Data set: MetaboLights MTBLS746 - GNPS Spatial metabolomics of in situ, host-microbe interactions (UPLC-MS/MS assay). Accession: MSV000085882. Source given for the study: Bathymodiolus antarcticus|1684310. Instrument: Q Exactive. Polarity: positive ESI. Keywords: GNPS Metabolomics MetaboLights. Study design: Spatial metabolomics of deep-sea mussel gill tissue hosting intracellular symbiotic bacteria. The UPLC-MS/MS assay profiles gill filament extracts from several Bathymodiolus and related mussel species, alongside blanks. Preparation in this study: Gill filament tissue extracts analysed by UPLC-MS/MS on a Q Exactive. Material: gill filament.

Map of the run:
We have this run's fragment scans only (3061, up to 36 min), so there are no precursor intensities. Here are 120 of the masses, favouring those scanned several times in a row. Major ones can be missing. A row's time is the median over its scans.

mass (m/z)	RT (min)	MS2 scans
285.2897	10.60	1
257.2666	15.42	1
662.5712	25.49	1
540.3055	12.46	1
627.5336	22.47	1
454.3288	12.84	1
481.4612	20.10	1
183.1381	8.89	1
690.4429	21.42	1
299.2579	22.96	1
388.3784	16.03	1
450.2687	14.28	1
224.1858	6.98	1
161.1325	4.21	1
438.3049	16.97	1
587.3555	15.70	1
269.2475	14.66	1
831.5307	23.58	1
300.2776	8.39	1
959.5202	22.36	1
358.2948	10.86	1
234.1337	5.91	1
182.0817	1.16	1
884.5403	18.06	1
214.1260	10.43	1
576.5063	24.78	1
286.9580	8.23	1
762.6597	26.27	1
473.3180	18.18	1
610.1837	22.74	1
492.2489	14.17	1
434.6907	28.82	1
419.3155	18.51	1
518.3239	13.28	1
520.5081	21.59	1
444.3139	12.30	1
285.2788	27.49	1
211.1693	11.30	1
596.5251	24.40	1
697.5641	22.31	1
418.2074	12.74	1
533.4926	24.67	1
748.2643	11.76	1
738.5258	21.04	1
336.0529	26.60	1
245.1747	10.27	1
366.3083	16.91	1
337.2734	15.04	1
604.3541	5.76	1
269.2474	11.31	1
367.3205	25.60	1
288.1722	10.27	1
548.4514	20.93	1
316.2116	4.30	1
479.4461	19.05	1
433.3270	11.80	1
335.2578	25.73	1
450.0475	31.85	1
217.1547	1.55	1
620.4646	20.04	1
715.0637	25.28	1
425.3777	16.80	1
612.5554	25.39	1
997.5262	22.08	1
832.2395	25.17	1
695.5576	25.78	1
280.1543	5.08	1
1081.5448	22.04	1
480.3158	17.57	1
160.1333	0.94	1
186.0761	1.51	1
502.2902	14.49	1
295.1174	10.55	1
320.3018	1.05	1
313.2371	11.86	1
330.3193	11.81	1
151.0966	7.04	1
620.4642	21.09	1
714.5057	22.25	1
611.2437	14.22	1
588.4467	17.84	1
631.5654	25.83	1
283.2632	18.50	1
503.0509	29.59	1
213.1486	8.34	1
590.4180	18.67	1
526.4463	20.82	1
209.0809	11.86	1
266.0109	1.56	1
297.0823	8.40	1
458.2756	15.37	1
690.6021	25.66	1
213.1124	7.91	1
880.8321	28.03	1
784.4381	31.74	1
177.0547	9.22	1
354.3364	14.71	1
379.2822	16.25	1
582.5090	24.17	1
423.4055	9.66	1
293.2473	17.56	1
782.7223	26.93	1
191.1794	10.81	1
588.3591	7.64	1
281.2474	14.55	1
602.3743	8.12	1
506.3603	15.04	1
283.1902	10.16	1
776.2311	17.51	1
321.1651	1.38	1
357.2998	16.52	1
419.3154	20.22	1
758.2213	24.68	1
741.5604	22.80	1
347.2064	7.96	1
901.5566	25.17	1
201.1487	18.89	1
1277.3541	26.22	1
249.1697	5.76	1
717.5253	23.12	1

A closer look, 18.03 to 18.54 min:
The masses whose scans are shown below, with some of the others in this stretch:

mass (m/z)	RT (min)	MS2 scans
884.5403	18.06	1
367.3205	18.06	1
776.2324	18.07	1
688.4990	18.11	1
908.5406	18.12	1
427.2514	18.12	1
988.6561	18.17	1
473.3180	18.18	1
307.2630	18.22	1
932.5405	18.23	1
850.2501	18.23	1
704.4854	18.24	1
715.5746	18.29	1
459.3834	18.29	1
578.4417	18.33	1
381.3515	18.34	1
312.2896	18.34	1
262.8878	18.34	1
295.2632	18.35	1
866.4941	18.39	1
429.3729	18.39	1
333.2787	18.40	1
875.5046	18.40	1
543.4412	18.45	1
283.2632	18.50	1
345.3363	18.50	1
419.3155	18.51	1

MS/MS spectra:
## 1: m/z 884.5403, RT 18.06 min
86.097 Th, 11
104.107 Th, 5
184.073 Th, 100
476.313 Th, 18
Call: Tentative composition C48H80NNaO10P+.

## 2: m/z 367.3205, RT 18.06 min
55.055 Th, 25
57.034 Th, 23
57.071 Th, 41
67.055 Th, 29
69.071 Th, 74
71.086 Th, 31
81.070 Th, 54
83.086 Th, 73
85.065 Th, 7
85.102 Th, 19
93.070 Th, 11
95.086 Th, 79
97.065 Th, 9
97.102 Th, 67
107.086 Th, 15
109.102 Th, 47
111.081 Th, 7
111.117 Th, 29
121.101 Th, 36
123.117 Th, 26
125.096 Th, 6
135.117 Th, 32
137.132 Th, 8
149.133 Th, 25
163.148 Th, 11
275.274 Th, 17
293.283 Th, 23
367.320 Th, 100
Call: Assigned ions: 97.102 C7H13+, 95.086 C7H11+, 83.086 C6H11+, 69.071 C5H9+. [M+H-H2O]+ of MG 20:1, C23H44O4.

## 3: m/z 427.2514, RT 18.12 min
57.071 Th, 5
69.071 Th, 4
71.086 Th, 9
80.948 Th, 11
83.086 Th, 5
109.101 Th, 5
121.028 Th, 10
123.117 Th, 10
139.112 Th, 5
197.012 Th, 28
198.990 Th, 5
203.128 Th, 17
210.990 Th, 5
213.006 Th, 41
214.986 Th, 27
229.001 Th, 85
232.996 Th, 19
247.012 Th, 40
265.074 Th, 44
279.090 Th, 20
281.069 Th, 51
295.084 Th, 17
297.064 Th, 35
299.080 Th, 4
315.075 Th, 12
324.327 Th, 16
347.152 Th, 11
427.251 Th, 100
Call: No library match. No formula scored well. Small ions: 139.112 C9H15O+, 123.117 C9H15+, 109.101 C8H13+, 83.086 C6H11+, 71.086 C5H11+.

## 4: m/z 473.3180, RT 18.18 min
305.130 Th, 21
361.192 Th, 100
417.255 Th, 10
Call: Peaks explained: 417.255 C25H38O3P+, 361.192 C21H30O3P+, 305.130 C17H22O3P+. Ion C29H46O3P+, likely [M+H]+ of C29H45O3P; structure open. Likely class: Benzene and substituted derivatives.

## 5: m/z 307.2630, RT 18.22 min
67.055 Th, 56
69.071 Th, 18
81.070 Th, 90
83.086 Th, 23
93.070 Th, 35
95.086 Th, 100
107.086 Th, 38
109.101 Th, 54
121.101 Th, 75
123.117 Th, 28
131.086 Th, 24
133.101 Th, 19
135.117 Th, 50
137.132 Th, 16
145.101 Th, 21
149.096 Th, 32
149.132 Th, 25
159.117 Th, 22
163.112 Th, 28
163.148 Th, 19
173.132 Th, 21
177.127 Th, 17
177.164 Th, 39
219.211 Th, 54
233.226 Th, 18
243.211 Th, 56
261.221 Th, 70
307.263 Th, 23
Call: Fragments: 121.101 C9H13+, 95.086 C7H11+, 81.070 C6H9+. Level 3: C20H34O2 | [M+H]+ | FA 18:3 ethyl ester or isomer.

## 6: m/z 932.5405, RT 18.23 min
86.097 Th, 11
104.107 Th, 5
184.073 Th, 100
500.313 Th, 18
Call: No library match. No formula scored well. Small ions: 104.107 C5H14NO+, 86.097 C5H12N+.

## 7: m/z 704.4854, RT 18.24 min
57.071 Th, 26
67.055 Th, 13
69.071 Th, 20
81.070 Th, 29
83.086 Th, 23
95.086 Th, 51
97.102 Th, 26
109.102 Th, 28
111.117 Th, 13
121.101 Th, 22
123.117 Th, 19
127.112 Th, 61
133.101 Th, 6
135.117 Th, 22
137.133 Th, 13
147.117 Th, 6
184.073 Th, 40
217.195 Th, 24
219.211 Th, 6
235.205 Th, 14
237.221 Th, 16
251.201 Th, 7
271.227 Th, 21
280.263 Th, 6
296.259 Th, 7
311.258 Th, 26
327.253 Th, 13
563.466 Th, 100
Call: Tentative composition C37H71NO9P+. Likely class: Glycerophospholipids.

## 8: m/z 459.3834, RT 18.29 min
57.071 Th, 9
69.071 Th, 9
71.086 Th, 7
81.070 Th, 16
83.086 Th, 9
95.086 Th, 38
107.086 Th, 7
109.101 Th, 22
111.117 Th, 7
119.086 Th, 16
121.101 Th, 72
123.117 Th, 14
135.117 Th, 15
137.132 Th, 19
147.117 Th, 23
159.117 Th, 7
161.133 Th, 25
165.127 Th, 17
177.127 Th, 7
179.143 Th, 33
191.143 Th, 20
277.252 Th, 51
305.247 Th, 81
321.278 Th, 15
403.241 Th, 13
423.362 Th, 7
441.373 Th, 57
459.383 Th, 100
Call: Ion formula C30H51O3+; adduct and structure open.

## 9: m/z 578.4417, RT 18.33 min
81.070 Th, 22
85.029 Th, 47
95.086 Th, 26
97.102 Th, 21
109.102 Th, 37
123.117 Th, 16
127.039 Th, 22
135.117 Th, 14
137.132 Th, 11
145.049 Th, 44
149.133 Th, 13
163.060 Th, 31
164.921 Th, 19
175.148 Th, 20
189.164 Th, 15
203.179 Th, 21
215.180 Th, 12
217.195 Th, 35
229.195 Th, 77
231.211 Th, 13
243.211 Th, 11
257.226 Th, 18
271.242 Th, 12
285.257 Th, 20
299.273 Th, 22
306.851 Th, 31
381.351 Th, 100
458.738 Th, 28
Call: Peaks explained: 229.195 C17H25+, 145.049 C6H9O4+, 109.102 C8H13+, 85.029 C4H5O2+. Ion C34H60NO6+, likely [M+NH4]+ of C34H56O6; structure open. Likely class: Steroids and steroid derivatives.

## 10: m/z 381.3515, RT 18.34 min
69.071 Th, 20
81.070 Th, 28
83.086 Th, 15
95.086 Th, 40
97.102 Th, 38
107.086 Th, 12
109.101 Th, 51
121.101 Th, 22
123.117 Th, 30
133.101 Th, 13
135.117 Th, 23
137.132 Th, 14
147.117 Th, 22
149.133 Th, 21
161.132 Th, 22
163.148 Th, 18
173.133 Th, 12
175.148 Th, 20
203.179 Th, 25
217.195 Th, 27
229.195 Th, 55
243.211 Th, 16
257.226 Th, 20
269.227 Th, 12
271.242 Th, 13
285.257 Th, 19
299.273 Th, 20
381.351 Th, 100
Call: Ion formula C28H45+; adduct and structure open. Likely class: Steroids and steroid derivatives.

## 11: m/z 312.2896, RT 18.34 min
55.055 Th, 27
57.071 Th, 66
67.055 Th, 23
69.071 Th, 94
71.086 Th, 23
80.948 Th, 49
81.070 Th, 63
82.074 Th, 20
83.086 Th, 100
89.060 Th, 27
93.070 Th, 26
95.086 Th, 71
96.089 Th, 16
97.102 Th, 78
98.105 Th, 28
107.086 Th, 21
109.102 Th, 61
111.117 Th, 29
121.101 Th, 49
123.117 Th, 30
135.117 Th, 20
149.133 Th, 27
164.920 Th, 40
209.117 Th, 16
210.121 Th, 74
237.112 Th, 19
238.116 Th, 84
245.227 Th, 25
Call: Peaks explained: 97.102 C7H13+, 95.086 C7H11+, 83.086 C6H11+, 81.070 C6H9+, 69.071 C5H9+, 57.071 C4H9+. Ion C19H38NO2+, likely [M+NH4]+ of C19H34O2; structure open.

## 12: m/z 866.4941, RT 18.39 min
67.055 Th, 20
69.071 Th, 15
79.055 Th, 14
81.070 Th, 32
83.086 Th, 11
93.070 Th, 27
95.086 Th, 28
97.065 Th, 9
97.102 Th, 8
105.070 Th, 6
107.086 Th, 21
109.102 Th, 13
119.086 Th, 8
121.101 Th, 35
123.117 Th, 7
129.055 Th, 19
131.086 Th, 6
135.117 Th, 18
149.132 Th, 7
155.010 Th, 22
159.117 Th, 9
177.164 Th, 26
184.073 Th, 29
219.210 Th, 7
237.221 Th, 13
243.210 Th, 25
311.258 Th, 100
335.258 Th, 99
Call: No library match. No formula scored well. Small ions: 121.101 C9H13+, 107.086 C8H11+, 95.086 C7H11+, 93.070 C7H9+, 81.070 C6H9+.

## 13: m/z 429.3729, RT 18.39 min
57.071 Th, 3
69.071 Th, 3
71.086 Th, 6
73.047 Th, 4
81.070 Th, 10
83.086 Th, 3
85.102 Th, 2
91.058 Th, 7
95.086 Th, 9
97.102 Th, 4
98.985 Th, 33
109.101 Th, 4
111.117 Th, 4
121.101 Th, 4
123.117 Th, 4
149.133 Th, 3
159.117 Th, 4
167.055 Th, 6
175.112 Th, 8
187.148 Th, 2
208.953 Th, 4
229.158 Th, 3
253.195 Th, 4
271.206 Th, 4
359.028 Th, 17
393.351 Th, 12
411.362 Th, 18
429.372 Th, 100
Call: Tentative composition C29H49O2+.
Candidates for C29H48O2 [M+H]+, with the chance of each: 0.09 CCC(CCC(C)C1CCC2C3C(=O)C=C4CC(O)CCC4(C)C3CCC12C)C(C)C; 0.09 Stigmastane-3,6-dione, CCC(CCC(C)C1CCC2C3CC(=O)C4CC(=O)CCC4(C)C3CCC12C)C(C)C; 0.07 CCC(CCC(C)C1CCC2C3C(C=O)=C4CC(O)CCC4(C)C3CCC12C)C(C)C; 0.75 something else

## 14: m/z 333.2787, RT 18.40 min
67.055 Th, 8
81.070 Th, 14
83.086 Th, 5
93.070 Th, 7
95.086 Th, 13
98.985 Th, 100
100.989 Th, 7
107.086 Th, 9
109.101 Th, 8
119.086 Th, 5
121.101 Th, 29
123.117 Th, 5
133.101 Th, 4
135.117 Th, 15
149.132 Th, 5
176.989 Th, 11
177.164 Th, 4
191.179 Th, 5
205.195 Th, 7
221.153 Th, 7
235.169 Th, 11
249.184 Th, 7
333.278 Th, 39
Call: Peaks explained: 235.169 C15H23O2+, 135.117 C10H15+, 121.101 C9H13+, 107.086 C8H11+, 95.086 C7H11+, 81.070 C6H9+. Ion formula C22H37O2+; adduct and structure open.

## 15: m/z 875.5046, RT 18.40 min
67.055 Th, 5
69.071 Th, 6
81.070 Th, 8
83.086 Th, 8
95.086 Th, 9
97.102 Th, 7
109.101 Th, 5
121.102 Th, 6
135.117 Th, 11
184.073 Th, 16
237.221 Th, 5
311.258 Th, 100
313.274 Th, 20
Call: Ion formula C41H81O15P2+; adduct and structure open.

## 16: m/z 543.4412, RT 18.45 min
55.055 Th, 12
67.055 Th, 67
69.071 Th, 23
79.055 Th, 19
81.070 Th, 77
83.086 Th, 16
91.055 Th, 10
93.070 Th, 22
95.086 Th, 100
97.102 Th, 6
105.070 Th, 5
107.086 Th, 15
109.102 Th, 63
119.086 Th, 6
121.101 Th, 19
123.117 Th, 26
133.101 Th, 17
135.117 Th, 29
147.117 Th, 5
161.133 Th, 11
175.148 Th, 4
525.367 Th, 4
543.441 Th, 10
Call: Ion formula C35H59O4+; adduct and structure open. Likely class: Glycerolipids.

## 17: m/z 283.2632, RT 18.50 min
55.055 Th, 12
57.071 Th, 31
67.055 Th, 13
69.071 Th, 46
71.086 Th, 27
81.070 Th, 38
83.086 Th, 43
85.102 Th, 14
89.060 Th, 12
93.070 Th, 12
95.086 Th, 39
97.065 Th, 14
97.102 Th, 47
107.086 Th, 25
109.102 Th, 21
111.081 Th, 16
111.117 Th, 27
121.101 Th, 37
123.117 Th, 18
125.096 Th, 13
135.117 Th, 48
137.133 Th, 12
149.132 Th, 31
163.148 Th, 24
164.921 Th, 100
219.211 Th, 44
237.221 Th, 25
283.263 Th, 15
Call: Assigned ions: 135.117 C10H15+, 97.102 C7H13+, 69.071 C5H9+. Ion formula C18H35O2+; adduct and structure open. Likely class: Fatty Acyls.

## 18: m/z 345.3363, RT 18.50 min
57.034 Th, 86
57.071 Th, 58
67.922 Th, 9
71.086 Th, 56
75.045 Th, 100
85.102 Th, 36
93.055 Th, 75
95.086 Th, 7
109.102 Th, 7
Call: C21H44O3, seen as [M+H]+: MG O-18:0.

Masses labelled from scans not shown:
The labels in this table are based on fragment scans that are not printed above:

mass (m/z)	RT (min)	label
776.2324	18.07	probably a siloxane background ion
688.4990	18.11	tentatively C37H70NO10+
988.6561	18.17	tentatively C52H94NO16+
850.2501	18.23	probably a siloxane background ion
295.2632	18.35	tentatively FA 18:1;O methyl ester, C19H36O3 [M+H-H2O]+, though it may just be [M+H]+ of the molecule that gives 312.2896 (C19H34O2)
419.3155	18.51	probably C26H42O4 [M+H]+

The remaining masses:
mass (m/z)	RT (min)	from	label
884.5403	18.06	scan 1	tentatively C48H80NNaO10P+
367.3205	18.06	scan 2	MG 20:1, C23H44O4 [M+H-H2O]+
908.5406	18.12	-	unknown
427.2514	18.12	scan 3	unknown
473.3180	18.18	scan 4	probably C29H45O3P [M+H]+
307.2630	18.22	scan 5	tentatively FA 18:3 ethyl ester or an isomer, C20H34O2 [M+H]+
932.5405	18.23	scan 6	unknown
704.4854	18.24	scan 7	tentatively C37H71NO9P+
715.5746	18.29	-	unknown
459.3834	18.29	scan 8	C30H51O3+
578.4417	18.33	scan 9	probably C34H56O6 [M+NH4]+
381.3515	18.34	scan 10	C28H45+
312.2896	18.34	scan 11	probably C19H34O2 [M+NH4]+
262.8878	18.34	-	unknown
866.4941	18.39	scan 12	unknown
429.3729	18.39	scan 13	tentatively C29H49O2+
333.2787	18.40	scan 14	probably C22H37O2+
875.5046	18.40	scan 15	probably C41H81O15P2+
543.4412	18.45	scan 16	C35H59O4+
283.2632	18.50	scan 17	C18H35O2+
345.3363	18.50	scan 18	putatively MG O-18:0, C21H44O3 [M+H]+